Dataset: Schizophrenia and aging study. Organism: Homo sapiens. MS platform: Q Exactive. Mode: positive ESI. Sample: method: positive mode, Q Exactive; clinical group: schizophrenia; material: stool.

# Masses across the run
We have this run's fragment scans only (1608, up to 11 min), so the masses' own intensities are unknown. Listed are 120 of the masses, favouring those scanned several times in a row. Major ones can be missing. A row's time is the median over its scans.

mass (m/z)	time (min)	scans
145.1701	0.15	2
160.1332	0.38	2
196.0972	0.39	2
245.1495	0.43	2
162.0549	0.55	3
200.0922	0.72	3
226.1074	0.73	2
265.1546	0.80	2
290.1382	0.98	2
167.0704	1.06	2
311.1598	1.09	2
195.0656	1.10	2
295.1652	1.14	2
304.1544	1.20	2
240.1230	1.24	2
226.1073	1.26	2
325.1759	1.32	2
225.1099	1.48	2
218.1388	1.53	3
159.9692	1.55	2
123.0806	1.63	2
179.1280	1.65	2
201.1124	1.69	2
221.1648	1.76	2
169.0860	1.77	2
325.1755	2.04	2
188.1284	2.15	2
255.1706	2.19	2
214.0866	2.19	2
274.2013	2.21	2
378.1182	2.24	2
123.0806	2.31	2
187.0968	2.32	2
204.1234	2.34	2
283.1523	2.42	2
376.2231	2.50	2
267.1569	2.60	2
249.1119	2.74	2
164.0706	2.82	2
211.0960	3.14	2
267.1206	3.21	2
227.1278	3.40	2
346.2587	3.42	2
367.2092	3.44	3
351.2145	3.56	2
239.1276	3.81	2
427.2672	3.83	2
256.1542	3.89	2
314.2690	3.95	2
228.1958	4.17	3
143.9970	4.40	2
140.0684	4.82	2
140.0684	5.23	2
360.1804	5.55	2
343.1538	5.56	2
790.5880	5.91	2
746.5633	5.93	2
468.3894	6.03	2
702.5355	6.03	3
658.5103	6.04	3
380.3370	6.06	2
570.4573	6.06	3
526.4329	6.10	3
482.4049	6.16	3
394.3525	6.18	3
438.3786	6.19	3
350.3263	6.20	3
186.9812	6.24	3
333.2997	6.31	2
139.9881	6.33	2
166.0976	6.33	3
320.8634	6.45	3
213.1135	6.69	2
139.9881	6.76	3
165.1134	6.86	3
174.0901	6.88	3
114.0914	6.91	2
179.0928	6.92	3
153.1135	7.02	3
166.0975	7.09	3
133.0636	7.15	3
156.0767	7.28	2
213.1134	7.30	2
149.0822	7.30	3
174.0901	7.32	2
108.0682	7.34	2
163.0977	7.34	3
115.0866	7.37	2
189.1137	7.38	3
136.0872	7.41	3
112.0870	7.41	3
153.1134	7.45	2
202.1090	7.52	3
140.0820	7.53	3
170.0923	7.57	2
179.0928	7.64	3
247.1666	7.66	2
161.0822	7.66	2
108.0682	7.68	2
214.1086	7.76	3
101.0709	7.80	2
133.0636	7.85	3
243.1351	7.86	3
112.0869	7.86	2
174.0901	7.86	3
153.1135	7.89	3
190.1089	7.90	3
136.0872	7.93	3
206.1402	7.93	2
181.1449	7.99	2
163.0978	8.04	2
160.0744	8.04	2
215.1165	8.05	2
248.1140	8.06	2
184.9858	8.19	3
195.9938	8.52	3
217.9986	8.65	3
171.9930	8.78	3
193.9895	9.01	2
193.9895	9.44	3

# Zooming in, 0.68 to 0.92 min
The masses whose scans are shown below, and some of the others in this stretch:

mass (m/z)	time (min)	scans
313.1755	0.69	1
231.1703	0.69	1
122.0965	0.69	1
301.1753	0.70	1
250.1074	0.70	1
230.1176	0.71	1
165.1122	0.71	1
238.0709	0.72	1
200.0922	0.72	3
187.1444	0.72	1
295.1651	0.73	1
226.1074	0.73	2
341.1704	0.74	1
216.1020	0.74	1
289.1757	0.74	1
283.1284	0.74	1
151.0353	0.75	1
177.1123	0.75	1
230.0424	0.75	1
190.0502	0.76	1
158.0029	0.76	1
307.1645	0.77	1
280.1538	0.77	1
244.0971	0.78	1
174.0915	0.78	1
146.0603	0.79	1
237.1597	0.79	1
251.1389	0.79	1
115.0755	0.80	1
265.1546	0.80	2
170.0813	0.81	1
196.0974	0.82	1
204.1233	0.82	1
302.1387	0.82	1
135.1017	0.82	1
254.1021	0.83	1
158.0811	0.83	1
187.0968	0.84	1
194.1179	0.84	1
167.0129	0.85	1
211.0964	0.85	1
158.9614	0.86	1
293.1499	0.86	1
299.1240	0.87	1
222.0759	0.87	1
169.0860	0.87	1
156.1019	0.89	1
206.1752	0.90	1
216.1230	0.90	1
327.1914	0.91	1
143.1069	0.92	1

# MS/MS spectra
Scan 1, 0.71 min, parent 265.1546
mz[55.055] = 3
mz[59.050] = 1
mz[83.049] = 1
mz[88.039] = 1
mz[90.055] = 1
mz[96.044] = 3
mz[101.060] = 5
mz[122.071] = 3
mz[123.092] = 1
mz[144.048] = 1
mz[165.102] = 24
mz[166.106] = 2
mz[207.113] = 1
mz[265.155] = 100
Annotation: The ion is C14H21N2O3+.
Peaks:
  m/z 265.155 C14H21N2O3+ (precursor)
  m/z 165.102 C9H13N2O+
  m/z 101.060 C5H9O2+
  m/z 96.044 C5H6NO+
  m/z 83.049 C5H7O+
  m/z 55.055 C4H7+

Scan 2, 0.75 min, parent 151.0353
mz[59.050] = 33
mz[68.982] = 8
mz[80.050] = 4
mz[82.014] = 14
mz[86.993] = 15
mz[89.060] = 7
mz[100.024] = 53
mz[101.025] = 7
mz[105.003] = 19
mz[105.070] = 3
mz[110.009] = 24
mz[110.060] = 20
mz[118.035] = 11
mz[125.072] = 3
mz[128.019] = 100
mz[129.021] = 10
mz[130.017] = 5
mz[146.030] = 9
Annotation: Reads as magnesium adduct ion (MgC5H7N2O2+). This scan alone may not settle the call.

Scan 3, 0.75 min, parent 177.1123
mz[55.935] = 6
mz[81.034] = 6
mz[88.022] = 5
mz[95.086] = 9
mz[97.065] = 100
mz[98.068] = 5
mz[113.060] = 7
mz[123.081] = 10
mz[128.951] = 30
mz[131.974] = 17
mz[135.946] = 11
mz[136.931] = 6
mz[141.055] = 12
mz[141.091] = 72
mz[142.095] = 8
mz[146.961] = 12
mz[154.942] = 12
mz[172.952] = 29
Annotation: C8H17O4+; most likely C8H16O4 as [M+H]+. No structure assigned.
Peaks:
  m/z 141.091 C8H13O2+ (2 H2O lost)
  m/z 123.081 C8H11O+ (3 H2O lost)
  m/z 113.060 C6H9O2+
  m/z 97.065 C6H9O+
  m/z 95.086 C7H11+
  m/z 81.034 C5H5O+

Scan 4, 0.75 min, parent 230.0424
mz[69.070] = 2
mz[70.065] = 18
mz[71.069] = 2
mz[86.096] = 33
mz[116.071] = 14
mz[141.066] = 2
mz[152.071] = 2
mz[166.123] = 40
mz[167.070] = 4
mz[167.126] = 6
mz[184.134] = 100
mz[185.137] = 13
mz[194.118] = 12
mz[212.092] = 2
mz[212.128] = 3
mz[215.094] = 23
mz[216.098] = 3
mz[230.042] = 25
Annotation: Best ion formula, uncertain: C10H9NNaO4+. This ion alone may not settle the call.

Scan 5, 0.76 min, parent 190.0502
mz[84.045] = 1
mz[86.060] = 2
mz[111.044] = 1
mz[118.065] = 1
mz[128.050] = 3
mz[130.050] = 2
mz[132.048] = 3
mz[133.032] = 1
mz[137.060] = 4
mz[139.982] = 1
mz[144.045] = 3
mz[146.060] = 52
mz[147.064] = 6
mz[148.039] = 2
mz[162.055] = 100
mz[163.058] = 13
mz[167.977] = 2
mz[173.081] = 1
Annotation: [M+H]+ of C10H7NO3; a weak lead is Kynurenic acid, O=C(O)c1cc(=O)c2ccccc2[nH]1 or something close to it.
Chance of each structure for C10H7NO3 [M+H]+:
  Kynurenic acid, O=C(O)c1cc(=O)c2ccccc2[nH]1, p=0.50
  something else, p=0.50
Peaks:
  m/z 162.055 C9H8NO2+ (CO lost)
  m/z 146.060 C9H8NO+ (CO2 lost)

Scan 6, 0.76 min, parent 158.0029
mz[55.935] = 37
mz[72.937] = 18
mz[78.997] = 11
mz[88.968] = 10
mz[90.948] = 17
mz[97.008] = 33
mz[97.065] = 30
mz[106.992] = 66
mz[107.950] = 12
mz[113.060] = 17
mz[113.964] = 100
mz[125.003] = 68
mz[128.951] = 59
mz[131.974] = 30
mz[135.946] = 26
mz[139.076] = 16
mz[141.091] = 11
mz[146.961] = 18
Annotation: Reads as iron adduct ion (FeC5H10O2+).

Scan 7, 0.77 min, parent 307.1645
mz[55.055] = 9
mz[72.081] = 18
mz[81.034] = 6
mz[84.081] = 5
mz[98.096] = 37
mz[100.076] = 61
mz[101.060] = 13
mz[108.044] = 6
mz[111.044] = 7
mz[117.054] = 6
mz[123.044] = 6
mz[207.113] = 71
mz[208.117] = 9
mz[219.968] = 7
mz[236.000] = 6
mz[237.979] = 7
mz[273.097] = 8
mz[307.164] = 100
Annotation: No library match. Formula candidates: C16H23N2O4+ 0.19. Low-mass fragments fit 117.054 C5H9O3+, 111.044 C6H7O2+, 101.060 C5H9O2+, 100.076 C5H10NO+, 98.096 C6H12N+, 84.081 C5H10N+, 81.034 C5H5O+, 72.081 C4H10N+, 55.055 C4H7+.

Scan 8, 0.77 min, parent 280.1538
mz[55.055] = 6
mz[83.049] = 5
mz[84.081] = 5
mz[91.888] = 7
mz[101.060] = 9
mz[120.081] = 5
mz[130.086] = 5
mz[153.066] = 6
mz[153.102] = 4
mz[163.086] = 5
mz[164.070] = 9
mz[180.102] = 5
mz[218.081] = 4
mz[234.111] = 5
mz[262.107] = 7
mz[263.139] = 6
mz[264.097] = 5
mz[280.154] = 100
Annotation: Best ion formula, uncertain: C15H22NO4+.
Peaks:
  m/z 280.154 C15H22NO4+ (precursor)
  m/z 218.081 C12H12NO3+
  m/z 180.102 C10H14NO2+
  m/z 164.070 C9H10NO2+
  m/z 130.086 C6H12NO2+
  m/z 120.081 C8H10N+
  m/z 101.060 C5H9O2+
  m/z 84.081 C5H10N+
  m/z 83.049 C5H7O+
  m/z 55.055 C4H7+

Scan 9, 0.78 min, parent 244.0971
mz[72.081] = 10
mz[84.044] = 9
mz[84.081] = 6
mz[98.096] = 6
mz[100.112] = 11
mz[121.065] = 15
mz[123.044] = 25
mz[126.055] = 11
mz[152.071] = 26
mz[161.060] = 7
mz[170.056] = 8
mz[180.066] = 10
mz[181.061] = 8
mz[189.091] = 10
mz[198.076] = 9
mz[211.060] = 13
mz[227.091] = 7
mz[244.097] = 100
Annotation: The ion is C14H14NO3+. This scan alone may not settle the call.

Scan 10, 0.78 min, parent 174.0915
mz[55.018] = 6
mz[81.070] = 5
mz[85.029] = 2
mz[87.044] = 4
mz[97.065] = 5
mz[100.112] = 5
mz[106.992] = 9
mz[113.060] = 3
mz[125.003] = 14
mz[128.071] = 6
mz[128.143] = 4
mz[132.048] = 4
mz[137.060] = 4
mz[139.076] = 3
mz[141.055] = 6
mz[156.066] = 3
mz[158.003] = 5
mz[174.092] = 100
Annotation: The ion is C11H12NO+. This scan alone may not settle the call.

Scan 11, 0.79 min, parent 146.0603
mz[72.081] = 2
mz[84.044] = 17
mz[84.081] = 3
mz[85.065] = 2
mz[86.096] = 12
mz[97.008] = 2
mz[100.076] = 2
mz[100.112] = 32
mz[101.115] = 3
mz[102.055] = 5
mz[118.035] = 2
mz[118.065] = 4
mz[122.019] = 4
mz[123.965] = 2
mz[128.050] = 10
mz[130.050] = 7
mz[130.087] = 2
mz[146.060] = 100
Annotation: The ion is C9H8NO+. This scan alone may not settle the call.

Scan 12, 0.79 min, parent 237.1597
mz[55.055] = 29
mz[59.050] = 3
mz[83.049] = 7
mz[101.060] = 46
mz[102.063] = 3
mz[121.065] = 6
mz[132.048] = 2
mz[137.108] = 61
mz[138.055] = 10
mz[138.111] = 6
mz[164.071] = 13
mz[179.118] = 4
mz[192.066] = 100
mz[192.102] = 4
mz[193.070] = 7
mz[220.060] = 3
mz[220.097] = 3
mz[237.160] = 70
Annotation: Best ion formula, uncertain: C13H21N2O2+.
Peaks:
  m/z 237.160 C13H21N2O2+ (precursor)
  m/z 192.102 C11H14NO2+ (C2H7N lost)
  m/z 179.118 C10H15N2O+ (C3H6O lost)
  m/z 164.071 C9H10NO2+ (C4H11N lost)
  m/z 138.055 C7H8NO2+ (C6H13N lost)
  m/z 137.108 C8H13N2+
  m/z 121.065 C8H9O+
  m/z 101.060 C5H9O2+
  m/z 83.049 C5H7O+
  m/z 55.055 C4H7+

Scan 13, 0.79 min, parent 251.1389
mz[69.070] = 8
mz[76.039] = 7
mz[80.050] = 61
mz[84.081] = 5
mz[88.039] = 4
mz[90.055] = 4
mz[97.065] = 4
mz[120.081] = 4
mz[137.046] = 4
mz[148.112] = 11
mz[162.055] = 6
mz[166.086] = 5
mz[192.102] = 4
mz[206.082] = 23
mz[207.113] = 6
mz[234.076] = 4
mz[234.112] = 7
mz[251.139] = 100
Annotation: The ion is C13H19N2O3+.
Peaks:
  m/z 251.139 C13H19N2O3+ (precursor)
  m/z 234.112 C13H16NO3+ (NH3 lost)
  m/z 207.113 C11H15N2O2+ (C2H4O lost)
  m/z 206.082 C11H12NO3+ (C2H7N lost)
  m/z 192.102 C11H14NO2+ (C2H5NO lost)
  m/z 166.086 C9H12NO2+ (C4H7NO lost)
  m/z 162.055 C9H8NO2+ (C4H11NO lost)
  m/z 148.112 C10H14N+
  m/z 120.081 C8H10N+
  m/z 97.065 C6H9O+
  m/z 90.055 C3H8NO2+
  m/z 88.039 C3H6NO2+
  m/z 84.081 C5H10N+
  m/z 80.050 C5H6N+
  m/z 76.039 C2H6NO2+
  m/z 69.070 C5H9+

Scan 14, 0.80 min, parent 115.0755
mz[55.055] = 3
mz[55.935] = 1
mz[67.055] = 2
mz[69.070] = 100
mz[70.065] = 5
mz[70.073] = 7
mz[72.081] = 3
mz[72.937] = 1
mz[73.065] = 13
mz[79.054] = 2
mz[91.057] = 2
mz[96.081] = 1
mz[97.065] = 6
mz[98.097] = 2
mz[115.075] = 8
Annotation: The ion is C6H11O2+.
Peaks:
  m/z 115.075 C6H11O2+ (precursor)
  m/z 97.065 C6H9O+ (H2O lost)
  m/z 73.065 C4H9O+ (C2H2O lost)
  m/z 69.070 C5H9+ (CH2O2 lost)

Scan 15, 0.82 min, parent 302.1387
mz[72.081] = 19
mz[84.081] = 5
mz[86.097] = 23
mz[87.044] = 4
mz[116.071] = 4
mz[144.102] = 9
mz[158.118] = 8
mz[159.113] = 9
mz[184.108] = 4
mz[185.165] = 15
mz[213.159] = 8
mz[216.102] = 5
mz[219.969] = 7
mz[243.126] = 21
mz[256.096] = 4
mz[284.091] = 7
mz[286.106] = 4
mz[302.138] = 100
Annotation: Best ion formula, uncertain: C17H20NO4+. This scan alone may not settle the call.
Peaks:
  m/z 302.138 C17H20NO4+ (precursor)
  m/z 256.096 C15H14NO3+ (C2H6O lost)
  m/z 243.126 C15H17NO2+•
  m/z 216.102 C13H14NO2+ (C4H6O2 lost)
  m/z 144.102 C7H14NO2+
  m/z 116.071 C5H10NO2+
  m/z 87.044 C4H7O2+
  m/z 86.097 C5H12N+
  m/z 84.081 C5H10N+
  m/z 72.081 C4H10N+

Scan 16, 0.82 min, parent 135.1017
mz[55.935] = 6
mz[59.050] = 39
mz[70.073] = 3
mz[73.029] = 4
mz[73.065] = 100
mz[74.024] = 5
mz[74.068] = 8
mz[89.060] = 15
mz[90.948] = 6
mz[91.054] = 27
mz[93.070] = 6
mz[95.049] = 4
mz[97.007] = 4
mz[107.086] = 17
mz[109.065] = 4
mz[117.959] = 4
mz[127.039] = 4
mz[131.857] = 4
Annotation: C6H15O3+; most likely C6H14O3 as [M+H]+. No structure assigned. This scan alone may not settle the call.
Peaks:
  m/z 89.060 C4H9O2+ (C2H6O lost)
  m/z 73.065 C4H9O+ (C2H6O2 lost)
  m/z 73.029 C3H5O2+
  m/z 59.050 C3H7O+ (C3H8O2 lost)

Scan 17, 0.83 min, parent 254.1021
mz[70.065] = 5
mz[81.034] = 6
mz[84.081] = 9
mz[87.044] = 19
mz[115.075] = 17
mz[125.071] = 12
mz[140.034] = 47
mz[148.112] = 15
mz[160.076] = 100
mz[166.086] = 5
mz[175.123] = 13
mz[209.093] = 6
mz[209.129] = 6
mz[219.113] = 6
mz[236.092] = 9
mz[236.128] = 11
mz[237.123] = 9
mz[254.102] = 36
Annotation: C12H16NO5+; most likely C12H15NO5 as [M+H]+. No structure assigned.
Peaks:
  m/z 254.102 C12H16NO5+ (precursor)
  m/z 236.092 C12H14NO4+ (H2O lost)
  m/z 166.086 C9H12NO2+ (C3H4O3 lost)
  m/z 160.076 C10H10NO+ (C2H6O4 lost)
  m/z 148.112 C10H14N+
  m/z 140.034 C6H6NO3+
  m/z 115.075 C6H11O2+
  m/z 87.044 C4H7O2+
  m/z 84.081 C5H10N+
  m/z 81.034 C5H5O+
  m/z 70.065 C4H8N+

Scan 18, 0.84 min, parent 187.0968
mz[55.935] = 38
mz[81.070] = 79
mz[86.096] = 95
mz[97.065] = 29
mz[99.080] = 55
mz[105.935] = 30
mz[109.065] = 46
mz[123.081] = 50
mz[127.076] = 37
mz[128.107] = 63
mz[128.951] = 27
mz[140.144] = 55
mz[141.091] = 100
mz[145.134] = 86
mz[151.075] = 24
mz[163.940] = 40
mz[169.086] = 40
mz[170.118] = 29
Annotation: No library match. No confident formula. Losses from the precursor: H2O to 169.086, CH2O2 to 141.091, C2H4O2 to 127.076, CH2O2 + H2O to 123.081. Low-mass fragments fit 141.091 C8H13O2+, 127.076 C7H11O2+, 123.081 C8H11O+, 109.065 C7H9O+, 99.080 C6H11O+, 97.065 C6H9O+, 81.070 C6H9+.

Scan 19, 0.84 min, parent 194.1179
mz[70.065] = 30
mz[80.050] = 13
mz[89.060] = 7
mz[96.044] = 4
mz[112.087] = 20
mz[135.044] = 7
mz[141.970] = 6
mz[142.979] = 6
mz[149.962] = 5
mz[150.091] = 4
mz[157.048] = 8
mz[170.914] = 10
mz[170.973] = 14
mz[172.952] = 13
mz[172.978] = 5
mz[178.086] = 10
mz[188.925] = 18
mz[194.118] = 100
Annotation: The ion is C11H16NO2+. This scan alone may not settle the call.

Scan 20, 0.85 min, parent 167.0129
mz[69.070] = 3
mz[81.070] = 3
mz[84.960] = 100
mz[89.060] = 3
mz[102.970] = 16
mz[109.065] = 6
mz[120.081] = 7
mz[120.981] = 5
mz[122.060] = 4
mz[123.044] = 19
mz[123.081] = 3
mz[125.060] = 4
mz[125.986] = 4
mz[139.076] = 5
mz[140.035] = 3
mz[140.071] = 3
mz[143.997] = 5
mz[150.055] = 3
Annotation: Reads as calcium adduct ion (CaC5H7N2O2+).

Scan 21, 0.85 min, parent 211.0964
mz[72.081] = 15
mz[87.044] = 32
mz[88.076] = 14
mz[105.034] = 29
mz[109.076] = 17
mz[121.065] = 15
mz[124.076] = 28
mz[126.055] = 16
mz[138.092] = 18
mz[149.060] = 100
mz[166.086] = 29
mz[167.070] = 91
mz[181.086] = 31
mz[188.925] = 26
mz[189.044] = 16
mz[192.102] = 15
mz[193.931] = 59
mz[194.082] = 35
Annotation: C11H15O4+; most likely C11H14O4 as [M+H]+. No structure assigned.

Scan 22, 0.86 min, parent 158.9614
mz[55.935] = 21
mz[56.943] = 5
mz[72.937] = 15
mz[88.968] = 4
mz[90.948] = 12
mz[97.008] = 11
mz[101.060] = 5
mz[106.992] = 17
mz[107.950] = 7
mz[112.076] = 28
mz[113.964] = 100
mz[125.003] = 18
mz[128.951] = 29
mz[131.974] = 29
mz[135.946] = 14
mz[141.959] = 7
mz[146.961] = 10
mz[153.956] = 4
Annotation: Likely salt cluster ion.

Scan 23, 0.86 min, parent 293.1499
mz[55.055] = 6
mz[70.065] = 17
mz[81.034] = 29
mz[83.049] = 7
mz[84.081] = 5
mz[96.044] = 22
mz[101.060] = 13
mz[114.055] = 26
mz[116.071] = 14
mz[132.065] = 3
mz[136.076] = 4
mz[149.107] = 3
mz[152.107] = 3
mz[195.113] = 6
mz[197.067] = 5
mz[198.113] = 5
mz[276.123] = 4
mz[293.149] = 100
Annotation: C15H21N2O4+ fits the precursor's mass; [M+H]+ of C15H20N2O4. Structure not assigned.
Peaks:
  m/z 293.149 C15H21N2O4+ (precursor)
  m/z 276.123 C15H18NO4+ (NH3 lost)
  m/z 198.113 C10H16NO3+ (C5H5NO lost)
  m/z 195.113 C10H15N2O2+ (C5H6O2 lost)
  m/z 152.107 C9H14NO+
  m/z 149.107 C9H13N2+
  m/z 136.076 C8H10NO+
  m/z 132.065 C5H10NO3+
  m/z 116.071 C5H10NO2+
  m/z 114.055 C5H8NO2+
  m/z 101.060 C5H9O2+
  m/z 96.044 C5H6NO+
  m/z 84.081 C5H10N+
  m/z 83.049 C5H7O+
  m/z 81.034 C5H5O+
  m/z 70.065 C4H8N+
  m/z 55.055 C4H7+

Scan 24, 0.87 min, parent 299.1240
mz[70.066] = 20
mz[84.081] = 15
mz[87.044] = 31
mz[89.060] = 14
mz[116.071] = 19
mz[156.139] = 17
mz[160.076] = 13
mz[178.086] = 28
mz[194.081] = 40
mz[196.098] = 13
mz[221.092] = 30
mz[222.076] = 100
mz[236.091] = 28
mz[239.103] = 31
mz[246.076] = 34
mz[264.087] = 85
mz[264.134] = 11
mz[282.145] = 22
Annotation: Best ion formula, uncertain: C13H19N2O6+.
Chance of each structure for C13H15NO6 [M+NH4]+:
  O=C(O)CCc1cc(O)c2n(c1=O)C(C(=O)O)CCC2, p=0.10
  something else, p=0.90
Peaks:
  m/z 264.087 C13H14NO5+ (H2O + NH3 lost)
  m/z 246.076 C13H12NO4+ (2 H2O + NH3 lost)
  m/z 239.103 C11H15N2O4+ (C2H4O2 lost)
  m/z 236.091 C12H14NO4+ (CH5NO2 lost)
  m/z 222.076 C11H12NO4+ (C2H7NO2 lost)
  m/z 221.092 C11H13N2O3+ (C2H6O3 lost)
  m/z 196.098 C10H14NO3+
  m/z 194.081 C10H12NO3+
  m/z 178.086 C10H12NO2+
  m/z 160.076 C10H10NO+
  m/z 116.071 C5H10NO2+
  m/z 89.060 C4H9O2+
  m/z 87.044 C4H7O2+
  m/z 84.081 C5H10N+
  m/z 70.066 C4H8N+

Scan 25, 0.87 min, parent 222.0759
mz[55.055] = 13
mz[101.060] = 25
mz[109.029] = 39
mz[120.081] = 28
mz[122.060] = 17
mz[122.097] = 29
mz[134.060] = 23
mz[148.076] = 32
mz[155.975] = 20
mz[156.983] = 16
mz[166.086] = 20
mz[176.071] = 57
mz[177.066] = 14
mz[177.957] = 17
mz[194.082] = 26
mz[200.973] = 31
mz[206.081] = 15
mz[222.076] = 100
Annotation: The ion is C11H12NO4+.
Peaks:
  m/z 222.076 C11H12NO4+ (precursor)
  m/z 194.082 C10H12NO3+ (CO lost)
  m/z 176.071 C10H10NO2+ (CH2O2 lost)
  m/z 166.086 C9H12NO2+ (C2O2 lost)
  m/z 148.076 C9H10NO+ (C2H2O3 lost)
  m/z 134.060 C8H8NO+ (C3H4O3 lost)
  m/z 122.097 C8H12N+ (C3O4 lost)
  m/z 122.060 C7H8NO+
  m/z 120.081 C8H10N+
  m/z 109.029 C6H5O2+
  m/z 101.060 C5H9O2+
  m/z 55.055 C4H7+

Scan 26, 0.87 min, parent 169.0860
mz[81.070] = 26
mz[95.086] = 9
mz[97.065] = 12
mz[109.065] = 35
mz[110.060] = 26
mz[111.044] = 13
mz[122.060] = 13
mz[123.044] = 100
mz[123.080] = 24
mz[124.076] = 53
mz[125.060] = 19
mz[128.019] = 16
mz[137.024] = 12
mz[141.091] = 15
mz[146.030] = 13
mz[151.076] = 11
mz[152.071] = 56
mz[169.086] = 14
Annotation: C9H13O3+; most likely C9H12O3 as [M+H]+. No structure assigned.
Peaks:
  m/z 169.086 C9H13O3+ (precursor)
  m/z 151.076 C9H11O2+ (H2O lost)
  m/z 141.091 C8H13O2+ (CO lost)
  m/z 125.060 C7H9O2+ (C2H4O lost)
  m/z 123.080 C8H11O+ (CH2O2 lost)
  m/z 123.044 C7H7O2+ (C2H6O lost)
  m/z 111.044 C6H7O2+ (C3H6O lost)
  m/z 109.065 C7H9O+ (C2H4O2 lost)
  m/z 97.065 C6H9O+ (C3H4O2 lost)
  m/z 95.086 C7H11+ (C2H2O3 lost)
  m/z 81.070 C6H9+ (C3H4O3 lost)

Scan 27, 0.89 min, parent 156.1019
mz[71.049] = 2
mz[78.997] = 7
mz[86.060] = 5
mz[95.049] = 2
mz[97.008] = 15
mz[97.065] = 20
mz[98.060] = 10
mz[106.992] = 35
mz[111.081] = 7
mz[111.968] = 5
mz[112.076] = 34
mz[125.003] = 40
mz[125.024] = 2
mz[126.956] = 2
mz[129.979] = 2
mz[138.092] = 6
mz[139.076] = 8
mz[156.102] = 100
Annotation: The ion is C8H14NO2+.

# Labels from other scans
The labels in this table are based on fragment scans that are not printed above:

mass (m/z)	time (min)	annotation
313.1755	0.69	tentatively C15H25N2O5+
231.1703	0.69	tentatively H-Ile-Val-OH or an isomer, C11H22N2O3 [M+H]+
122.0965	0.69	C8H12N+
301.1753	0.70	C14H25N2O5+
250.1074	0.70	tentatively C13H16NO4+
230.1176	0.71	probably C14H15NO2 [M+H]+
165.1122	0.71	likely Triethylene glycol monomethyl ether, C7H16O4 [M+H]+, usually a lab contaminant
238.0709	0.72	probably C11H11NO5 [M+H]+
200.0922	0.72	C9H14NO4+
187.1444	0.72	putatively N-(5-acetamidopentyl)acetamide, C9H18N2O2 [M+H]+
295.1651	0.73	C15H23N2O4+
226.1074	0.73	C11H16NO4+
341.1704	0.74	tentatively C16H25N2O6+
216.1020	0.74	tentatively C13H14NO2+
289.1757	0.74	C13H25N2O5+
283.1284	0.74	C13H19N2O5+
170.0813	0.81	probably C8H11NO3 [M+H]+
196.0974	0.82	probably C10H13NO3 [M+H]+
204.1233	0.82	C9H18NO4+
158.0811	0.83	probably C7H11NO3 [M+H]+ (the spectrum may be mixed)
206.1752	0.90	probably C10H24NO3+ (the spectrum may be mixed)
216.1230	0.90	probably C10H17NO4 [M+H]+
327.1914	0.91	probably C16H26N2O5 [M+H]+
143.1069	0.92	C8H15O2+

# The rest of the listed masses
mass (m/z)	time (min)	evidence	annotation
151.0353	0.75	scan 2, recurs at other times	probably a magnesium adduct ion (perhaps background, or a peak's tail)
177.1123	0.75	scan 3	probably C8H16O4 [M+H]+
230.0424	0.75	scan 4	tentatively C10H9NNaO4+
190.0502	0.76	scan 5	tentatively Kynurenic acid or an isomer, C10H7NO3 [M+H]+
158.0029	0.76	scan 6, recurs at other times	probably an iron adduct ion (perhaps background, or a peak's tail)
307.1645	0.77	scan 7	unknown
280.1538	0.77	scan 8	tentatively C15H22NO4+
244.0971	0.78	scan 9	probably C14H14NO3+
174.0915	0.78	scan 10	probably C11H12NO+
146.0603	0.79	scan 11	probably C9H8NO+
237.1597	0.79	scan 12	tentatively C13H21N2O2+
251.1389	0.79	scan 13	C13H19N2O3+
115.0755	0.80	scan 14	C6H11O2+
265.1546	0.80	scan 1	C14H21N2O3+
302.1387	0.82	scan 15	tentatively C17H20NO4+
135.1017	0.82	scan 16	probably C6H14O3 [M+H]+
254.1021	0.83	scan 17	probably C12H15NO5 [M+H]+
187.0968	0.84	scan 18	unknown
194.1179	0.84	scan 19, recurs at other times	probably C11H16NO2+ (perhaps background, or a peak's tail)
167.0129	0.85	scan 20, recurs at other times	probably a calcium adduct ion (perhaps background, or a peak's tail)
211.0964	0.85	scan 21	probably C11H14O4 [M+H]+
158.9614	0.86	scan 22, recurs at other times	probably a salt cluster ion (perhaps background, or a peak's tail)
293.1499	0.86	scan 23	probably C15H20N2O4 [M+H]+
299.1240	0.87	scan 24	tentatively C13H19N2O6+
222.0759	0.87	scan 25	C11H12NO4+
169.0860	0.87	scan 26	probably C9H12O3 [M+H]+
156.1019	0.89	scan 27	probably C8H14NO2+